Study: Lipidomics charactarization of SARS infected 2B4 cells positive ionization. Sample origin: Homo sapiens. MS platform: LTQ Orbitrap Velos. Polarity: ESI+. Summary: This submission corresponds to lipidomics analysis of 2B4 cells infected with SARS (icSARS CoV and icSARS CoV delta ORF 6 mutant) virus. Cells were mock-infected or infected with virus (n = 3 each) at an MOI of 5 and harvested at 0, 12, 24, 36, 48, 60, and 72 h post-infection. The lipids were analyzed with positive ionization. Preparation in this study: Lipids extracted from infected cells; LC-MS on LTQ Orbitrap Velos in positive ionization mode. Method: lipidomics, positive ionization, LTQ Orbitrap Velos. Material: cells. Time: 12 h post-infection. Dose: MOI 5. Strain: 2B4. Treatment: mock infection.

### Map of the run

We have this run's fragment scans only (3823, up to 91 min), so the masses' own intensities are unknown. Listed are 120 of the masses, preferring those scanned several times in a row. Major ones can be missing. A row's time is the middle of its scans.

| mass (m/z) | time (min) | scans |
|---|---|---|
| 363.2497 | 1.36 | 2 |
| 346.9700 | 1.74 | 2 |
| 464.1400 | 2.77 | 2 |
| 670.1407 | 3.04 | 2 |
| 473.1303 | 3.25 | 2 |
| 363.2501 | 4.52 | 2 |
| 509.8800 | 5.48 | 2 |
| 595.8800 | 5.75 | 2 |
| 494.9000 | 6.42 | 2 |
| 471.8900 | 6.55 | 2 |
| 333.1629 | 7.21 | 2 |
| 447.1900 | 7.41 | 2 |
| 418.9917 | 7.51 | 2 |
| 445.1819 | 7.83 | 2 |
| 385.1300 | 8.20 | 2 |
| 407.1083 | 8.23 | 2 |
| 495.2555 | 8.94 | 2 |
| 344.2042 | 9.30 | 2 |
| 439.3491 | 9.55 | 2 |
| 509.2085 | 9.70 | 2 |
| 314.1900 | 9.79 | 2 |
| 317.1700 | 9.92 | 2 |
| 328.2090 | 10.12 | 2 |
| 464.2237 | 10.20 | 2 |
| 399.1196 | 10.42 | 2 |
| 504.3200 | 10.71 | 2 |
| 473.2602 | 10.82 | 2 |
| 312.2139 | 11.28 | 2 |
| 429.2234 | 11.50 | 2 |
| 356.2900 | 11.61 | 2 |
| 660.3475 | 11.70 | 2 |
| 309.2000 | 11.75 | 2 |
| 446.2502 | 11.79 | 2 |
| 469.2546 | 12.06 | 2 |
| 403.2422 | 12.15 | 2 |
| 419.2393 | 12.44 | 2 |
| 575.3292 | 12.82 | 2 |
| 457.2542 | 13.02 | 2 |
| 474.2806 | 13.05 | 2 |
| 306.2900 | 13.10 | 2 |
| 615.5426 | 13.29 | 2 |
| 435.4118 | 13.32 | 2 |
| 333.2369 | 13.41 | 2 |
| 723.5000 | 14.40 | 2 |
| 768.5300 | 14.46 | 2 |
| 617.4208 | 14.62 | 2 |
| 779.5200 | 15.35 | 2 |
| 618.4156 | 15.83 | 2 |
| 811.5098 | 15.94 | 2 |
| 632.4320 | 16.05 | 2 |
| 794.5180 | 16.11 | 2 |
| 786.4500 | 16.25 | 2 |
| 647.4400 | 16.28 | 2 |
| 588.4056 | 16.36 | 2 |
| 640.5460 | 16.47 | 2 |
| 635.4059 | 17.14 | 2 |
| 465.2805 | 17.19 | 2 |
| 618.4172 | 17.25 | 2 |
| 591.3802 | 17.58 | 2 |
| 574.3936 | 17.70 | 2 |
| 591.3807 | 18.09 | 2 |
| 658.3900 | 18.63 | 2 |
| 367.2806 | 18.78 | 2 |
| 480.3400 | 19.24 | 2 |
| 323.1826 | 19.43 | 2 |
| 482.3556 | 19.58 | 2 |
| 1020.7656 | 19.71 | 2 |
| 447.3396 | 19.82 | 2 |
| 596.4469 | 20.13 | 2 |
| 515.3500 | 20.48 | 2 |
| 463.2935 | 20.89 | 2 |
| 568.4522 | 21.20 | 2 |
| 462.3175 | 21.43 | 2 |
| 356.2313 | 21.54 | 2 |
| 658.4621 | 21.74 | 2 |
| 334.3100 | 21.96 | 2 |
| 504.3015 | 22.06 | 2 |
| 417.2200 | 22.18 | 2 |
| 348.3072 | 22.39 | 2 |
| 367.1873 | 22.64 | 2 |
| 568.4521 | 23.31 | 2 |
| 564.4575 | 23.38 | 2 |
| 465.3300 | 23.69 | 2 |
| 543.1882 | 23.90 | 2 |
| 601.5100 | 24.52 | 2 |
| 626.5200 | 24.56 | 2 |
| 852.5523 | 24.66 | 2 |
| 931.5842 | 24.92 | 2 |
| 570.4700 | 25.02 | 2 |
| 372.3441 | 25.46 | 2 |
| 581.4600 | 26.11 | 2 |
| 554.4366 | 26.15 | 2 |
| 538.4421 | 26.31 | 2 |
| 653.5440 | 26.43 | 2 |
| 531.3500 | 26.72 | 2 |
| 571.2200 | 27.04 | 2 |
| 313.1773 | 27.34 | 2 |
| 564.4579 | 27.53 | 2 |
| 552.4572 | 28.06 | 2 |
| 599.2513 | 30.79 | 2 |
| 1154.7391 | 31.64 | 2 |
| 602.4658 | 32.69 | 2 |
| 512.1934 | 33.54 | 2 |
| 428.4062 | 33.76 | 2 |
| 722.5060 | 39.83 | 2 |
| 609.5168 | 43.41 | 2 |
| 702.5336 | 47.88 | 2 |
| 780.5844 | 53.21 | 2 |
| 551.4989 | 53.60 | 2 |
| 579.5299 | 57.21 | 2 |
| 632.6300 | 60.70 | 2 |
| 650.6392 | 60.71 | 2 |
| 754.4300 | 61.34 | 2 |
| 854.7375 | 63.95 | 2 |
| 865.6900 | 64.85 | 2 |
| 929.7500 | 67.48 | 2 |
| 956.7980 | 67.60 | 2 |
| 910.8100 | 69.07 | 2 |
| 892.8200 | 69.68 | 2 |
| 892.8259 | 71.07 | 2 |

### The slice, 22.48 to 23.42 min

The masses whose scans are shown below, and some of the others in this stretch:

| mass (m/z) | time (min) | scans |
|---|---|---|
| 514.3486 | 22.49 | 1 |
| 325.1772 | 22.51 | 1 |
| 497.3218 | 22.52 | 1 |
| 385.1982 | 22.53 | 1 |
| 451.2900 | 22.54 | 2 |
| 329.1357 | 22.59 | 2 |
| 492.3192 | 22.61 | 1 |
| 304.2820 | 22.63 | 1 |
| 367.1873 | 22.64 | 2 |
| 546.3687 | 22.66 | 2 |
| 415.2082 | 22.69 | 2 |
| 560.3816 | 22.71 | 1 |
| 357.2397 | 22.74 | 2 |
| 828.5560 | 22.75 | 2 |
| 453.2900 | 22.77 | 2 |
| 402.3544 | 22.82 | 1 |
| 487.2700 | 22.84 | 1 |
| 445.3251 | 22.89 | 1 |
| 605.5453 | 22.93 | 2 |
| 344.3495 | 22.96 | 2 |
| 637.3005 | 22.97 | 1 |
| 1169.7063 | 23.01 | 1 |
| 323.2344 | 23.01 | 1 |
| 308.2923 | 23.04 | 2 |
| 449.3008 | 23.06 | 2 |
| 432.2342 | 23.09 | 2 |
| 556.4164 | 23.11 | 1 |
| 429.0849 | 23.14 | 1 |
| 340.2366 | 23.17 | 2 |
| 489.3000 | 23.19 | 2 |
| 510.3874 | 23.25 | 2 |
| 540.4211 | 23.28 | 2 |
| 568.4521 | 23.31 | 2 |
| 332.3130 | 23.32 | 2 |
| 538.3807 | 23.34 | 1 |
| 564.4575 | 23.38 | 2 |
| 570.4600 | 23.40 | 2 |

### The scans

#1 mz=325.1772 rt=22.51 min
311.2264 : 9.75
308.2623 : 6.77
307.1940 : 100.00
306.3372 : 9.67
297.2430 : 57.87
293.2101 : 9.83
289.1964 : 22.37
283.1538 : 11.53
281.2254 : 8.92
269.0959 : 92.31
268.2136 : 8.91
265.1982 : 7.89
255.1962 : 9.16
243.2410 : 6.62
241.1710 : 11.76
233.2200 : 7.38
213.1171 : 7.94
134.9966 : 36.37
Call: Ion formula probably C21H25O3+. This scan alone may not settle the call. Some main peaks are unassigned, so the spectrum may be mixed.

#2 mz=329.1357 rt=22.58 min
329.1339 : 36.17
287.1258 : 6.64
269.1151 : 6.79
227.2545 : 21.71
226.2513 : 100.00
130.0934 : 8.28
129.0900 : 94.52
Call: Ion formula probably C19H21O5+. This scan alone may not settle the call.

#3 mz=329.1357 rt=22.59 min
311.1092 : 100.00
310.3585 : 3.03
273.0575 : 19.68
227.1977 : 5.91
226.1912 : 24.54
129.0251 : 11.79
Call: Ion formula probably C19H21O5+. This scan alone may not settle the call. Some main peaks are unassigned, so the spectrum may be mixed.

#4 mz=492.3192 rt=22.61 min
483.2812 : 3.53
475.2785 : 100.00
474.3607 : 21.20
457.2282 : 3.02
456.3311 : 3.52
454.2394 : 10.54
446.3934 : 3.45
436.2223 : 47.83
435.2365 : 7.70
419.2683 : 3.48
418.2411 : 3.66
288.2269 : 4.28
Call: Ion formula probably C28H47NO4P+. This ion alone may not settle the call. Some main peaks are unassigned, so the spectrum may be mixed.

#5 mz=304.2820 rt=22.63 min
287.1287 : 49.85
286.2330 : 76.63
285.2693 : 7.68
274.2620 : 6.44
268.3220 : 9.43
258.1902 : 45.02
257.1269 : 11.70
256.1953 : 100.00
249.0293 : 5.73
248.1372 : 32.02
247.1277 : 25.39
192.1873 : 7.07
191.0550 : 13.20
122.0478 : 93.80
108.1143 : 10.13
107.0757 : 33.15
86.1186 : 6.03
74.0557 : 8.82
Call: Ion formula probably C17H38NO3+. This scan alone may not settle the call. Some main peaks are unassigned, so the spectrum may be mixed.

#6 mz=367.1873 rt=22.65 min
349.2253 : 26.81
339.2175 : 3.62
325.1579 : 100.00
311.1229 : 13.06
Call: Ion formula probably C23H27O4+. This scan alone may not settle the call. Some main peaks are unassigned, so the spectrum may be mixed.

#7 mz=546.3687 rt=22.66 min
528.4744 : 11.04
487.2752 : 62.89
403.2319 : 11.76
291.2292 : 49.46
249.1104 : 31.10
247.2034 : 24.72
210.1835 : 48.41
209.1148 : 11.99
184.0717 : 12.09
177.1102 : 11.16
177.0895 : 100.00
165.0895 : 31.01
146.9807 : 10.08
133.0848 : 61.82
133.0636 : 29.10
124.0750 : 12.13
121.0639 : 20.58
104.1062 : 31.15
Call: Small ions: 133.0848 C6H13O3+, 124.0750 C7H10NO+, 121.0639 C8H9O+, 104.1062 C5H14NO+. No confident formula. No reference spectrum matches.

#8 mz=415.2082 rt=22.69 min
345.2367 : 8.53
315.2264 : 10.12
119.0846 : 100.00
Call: Ion formula probably C24H31O6+. (p = 0.65).
Peak formulas, by exact mass: 119.0846 C9H11+
Possible structures for C24H30O6 [M+H]+ (probability): CCc1ccc(C2OC3COC(c4ccc(CC)cc4)OC3C(C(O)CO)O2)cc1 (0.17) | Dimethyldibenzylidene sorbitol, Cc1ccc(C2OC3COC(c4ccc(C)c(C)c4)OC3C(C(O)CO)O2)cc1C (0.08) | none of these (0.75)

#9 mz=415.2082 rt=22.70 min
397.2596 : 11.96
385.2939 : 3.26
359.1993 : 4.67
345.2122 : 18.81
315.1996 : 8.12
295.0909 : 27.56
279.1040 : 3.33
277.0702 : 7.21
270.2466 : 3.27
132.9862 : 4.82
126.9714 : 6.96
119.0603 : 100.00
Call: Ion formula probably C24H31O6+. This scan alone may not settle the call. Some main peaks are unassigned, so the spectrum may be mixed.

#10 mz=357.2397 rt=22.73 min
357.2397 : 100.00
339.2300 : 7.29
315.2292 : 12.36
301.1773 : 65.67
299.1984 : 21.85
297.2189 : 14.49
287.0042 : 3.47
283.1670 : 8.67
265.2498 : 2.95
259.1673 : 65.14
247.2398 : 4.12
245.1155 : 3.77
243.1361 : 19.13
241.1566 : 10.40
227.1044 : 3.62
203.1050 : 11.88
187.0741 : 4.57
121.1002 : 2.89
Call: The ion is C23H33O3+. (p = 0.99).
Peak formulas, by exact mass: 121.1002 C9H13+ | 187.0741 C12H11O2+ | 203.1050 C13H15O2+ | 227.1044 C15H15O2+ | 241.1566 C17H21O+ | 243.1361 C16H19O2+ | 245.1155 C15H17O3+ | 259.1673 C17H23O2+ | 283.1670 C19H23O2+ | 297.2189 C21H29O+ | 299.1984 C20H27O2+ | 301.1773 C19H25O3+ | 315.2292 C21H31O2+ | 339.2300 C23H31O2+ | 357.2397 precursor

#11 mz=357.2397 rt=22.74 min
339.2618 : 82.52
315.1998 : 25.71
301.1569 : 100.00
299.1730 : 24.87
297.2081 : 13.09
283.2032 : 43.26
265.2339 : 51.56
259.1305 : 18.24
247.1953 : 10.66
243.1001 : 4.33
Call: The ion is C23H33O3+. This scan alone may not settle the call. Some main peaks are unassigned, so the spectrum may be mixed.

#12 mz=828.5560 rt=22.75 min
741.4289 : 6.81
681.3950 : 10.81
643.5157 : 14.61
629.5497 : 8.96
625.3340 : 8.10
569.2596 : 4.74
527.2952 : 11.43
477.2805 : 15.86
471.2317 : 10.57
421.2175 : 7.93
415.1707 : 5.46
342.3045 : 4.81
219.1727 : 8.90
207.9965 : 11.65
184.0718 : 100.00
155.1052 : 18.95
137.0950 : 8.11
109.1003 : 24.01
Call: Small ions: 137.0950 C9H13O+, 109.1003 C8H13+. No confident formula. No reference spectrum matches.

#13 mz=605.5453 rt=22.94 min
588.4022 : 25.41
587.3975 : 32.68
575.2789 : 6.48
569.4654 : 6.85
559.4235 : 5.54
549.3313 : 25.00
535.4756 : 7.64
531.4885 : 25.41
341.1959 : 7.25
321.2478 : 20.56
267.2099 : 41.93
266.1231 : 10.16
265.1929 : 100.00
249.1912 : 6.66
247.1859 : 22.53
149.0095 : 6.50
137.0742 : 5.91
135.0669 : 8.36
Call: The ion is C39H73O4+. This scan alone may not settle the call.

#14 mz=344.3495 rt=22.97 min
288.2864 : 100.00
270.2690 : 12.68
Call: The ion is C21H46NO2+. (p = 0.99).
Peak formulas, by exact mass: 288.2864 C17H38NO2+

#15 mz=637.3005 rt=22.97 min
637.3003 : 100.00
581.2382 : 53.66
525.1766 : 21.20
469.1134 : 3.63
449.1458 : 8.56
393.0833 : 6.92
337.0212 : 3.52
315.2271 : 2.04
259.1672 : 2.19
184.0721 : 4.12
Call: Ion formula probably C33H51O8P2+. (p = 0.61).
Peak formulas, by exact mass: 259.1672 C17H23O2+ | 337.0212 C11H15O8P2+ | 393.0833 C15H23O8P2+ | 449.1458 C19H31O8P2+ | 469.1134 C21H27O8P2+ | 525.1766 C25H35O8P2+ | 581.2382 C29H43O8P2+ | 637.3003 precursor
Possible structures for C33H50O8P2 [M+H]+ (probability): CC(C)(C)c1ccc(OP2(=O)OCC3(CO2)COP(=O)(Oc2ccc(C(C)(C)C)cc2C(C)(C)C)OC3)c(C(C)(C)C)c1 (0.41) | none of these (0.59)

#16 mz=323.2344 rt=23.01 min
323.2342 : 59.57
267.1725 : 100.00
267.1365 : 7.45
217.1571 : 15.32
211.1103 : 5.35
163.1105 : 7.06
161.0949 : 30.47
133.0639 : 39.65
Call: The ion is C23H31O+. (p = 0.99). Class: Benzene and substituted derivatives.
Peak formulas, by exact mass: 133.0639 C9H9O+ | 161.0949 C11H13O+ | 163.1105 C11H15O+ | 211.1103 C15H15O+ | 217.1571 C15H21O+ | 267.1725 C19H23O+ | 323.2342 precursor

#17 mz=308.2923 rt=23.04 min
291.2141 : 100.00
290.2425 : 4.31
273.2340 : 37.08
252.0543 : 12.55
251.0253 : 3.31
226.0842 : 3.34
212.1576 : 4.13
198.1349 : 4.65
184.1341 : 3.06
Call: Ion formula probably C20H38NO+. This scan alone may not settle the call. Some main peaks are unassigned, so the spectrum may be mixed.

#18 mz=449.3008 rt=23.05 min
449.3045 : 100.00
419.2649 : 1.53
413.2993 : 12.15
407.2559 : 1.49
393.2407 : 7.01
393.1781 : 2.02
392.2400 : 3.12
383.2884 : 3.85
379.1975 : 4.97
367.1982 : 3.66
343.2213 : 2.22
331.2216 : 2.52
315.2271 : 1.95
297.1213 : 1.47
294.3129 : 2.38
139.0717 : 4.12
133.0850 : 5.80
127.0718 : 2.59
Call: Mass differences fit C3H6 to 407.2559. Small ions: 133.0850 C6H13O3+. No confident formula. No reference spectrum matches.

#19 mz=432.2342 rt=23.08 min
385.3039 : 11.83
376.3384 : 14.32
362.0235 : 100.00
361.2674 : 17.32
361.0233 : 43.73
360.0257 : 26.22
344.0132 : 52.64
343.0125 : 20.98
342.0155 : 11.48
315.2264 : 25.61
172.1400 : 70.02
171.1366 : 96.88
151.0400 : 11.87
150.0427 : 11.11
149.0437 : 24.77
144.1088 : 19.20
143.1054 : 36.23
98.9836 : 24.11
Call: Small ions: 171.1366 C10H19O2+, 143.1054 C8H15O2+. No confident formula. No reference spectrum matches.

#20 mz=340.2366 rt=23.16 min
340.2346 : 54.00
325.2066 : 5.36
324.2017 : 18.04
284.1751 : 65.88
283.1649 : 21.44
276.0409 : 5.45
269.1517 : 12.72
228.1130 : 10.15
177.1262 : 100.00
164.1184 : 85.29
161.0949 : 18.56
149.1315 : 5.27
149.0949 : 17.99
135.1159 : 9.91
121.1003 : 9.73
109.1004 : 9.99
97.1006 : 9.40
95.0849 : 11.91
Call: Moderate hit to 2,2`-Methylenebis(6-tert-butyl-p-cresol), Cc1cc(Cc2cc(C)cc(C(C)(C)C)c2O)c(O)c(C(C)(C)C)c1; C23H32O2 as [M]+. The formula is firmer than the structure. Belongs to Benzenoids > Benzene and substituted derivatives.
Peak formulas, by exact mass: 149.0949 C10H13O+ | 149.1315 C11H17+ | 161.0949 C11H13O+ | 164.1184 C11H16O+• | 177.1262 C12H17O+ | 228.1130 C15H16O2+• | 269.1517 C18H21O2+ | 284.1751 C19H24O2+• | 340.2346 precursor

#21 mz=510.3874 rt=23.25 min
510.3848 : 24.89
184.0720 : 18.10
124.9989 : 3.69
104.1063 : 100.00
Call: Lipid LPC O-18:0 (C26H56NO6P, [M+H]+), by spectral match. Compound class: ether lysophosphatidylcholine.
Peak formulas, by exact mass: 104.1063 C5H14NO+ | 124.9989 C2H6O4P+ | 184.0720 C5H15NO4P+ | 510.3848 precursor

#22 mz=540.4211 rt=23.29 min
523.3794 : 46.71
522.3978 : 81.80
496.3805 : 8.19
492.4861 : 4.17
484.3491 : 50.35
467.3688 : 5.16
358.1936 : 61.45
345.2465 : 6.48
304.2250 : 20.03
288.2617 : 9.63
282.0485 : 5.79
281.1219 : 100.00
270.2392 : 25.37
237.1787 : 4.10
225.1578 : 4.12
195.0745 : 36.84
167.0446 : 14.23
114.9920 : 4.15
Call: Ion formula probably C31H58NO6+. This scan alone may not settle the call.

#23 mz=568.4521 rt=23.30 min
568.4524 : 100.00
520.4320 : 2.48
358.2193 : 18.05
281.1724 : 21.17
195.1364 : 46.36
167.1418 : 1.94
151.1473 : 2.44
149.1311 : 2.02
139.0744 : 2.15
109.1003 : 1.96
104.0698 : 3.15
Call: Ion formula probably C33H62NO6+. (p = 0.54).
Peak formulas, by exact mass: 104.0698 C4H10NO2+ | 109.1003 C8H13+ | 139.0744 C8H11O2+ | 149.1311 C11H17+ | 151.1473 C11H19+ | 167.1418 C11H19O+ | 195.1364 C12H19O2+ | 281.1724 C16H25O4+ | 358.2193 C18H32NO6+ | 520.4320 C32H58NO4+ | 568.4524 precursor

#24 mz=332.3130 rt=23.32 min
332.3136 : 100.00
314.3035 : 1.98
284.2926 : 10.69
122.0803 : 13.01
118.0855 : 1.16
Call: Ion formula probably C19H42NO3+. (p = 0.62).
Peak formulas, by exact mass: 118.0855 C5H12NO2+ | 122.0803 C4H12NO3+ | 284.2926 C18H38NO+ | 314.3035 C19H40NO2+ | 332.3136 precursor

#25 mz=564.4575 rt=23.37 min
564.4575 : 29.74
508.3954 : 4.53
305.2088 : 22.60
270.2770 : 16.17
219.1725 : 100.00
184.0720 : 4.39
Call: Ion formula probably C34H62NO5+. This ion alone may not settle the call. (p = 0.59).
Peak formulas, by exact mass: 219.1725 C15H23O+ | 270.2770 C17H36NO+ | 305.2088 C19H29O3+ | 508.3954 C30H54NO5+ | 564.4575 precursor

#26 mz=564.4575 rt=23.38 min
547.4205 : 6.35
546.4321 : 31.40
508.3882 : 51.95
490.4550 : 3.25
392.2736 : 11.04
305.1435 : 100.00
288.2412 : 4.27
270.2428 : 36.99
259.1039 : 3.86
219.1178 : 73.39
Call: Ion formula probably C34H62NO5+. This ion alone may not settle the call.

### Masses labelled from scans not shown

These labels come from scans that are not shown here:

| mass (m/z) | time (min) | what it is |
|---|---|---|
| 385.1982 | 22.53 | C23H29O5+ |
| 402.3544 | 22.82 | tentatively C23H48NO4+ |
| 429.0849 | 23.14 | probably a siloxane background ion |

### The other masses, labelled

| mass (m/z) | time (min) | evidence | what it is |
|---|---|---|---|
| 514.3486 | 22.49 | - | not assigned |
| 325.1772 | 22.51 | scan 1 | tentatively C21H25O3+ (the spectrum may be mixed) |
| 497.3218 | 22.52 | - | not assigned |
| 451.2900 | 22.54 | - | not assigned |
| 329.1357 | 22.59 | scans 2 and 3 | tentatively C19H21O5+ |
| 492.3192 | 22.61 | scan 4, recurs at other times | tentatively C28H47NO4P+ (the spectrum may be mixed) (perhaps background, or a peak's tail) |
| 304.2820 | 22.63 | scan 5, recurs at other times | tentatively C17H38NO3+ (the spectrum may be mixed) (perhaps background, or a peak's tail) |
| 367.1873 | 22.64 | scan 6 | tentatively C23H27O4+ (the spectrum may be mixed) |
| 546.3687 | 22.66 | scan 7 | not assigned |
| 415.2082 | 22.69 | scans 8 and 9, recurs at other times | tentatively C24H31O6+ (perhaps background, or a peak's tail) |
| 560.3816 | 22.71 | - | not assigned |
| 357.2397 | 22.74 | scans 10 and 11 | C23H33O3+ |
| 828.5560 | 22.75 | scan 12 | not assigned |
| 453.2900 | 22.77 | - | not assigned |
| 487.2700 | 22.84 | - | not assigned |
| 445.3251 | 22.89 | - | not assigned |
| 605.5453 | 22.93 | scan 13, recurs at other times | probably C39H73O4+ (perhaps background, or a peak's tail) |
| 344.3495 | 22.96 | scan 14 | C21H46NO2+ |
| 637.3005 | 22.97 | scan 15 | tentatively C33H51O8P2+ |
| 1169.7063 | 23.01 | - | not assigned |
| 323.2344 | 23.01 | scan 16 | C23H31O+ |
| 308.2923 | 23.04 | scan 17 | tentatively C20H38NO+ (the spectrum may be mixed) |
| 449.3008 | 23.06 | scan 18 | not assigned |
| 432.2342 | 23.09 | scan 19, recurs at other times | not assigned (perhaps background, or a peak's tail) |
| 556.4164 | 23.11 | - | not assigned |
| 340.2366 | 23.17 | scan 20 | tentatively 2,2`-Methylenebis(6-tert-butyl-p-cresol) or an isomer, C23H32O2 [M]+, usually a lab contaminant |
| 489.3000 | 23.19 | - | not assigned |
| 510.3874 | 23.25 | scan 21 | putatively LPC O-18:0, C26H56NO6P [M+H]+ |
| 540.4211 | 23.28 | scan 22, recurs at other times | tentatively C31H58NO6+ (perhaps background, or a peak's tail) |
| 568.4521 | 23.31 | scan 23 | tentatively C33H62NO6+ |
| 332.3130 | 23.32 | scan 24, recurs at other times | tentatively C19H42NO3+ (perhaps background, or a peak's tail) |
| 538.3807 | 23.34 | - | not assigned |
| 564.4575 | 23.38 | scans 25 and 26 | tentatively C34H62NO5+ |
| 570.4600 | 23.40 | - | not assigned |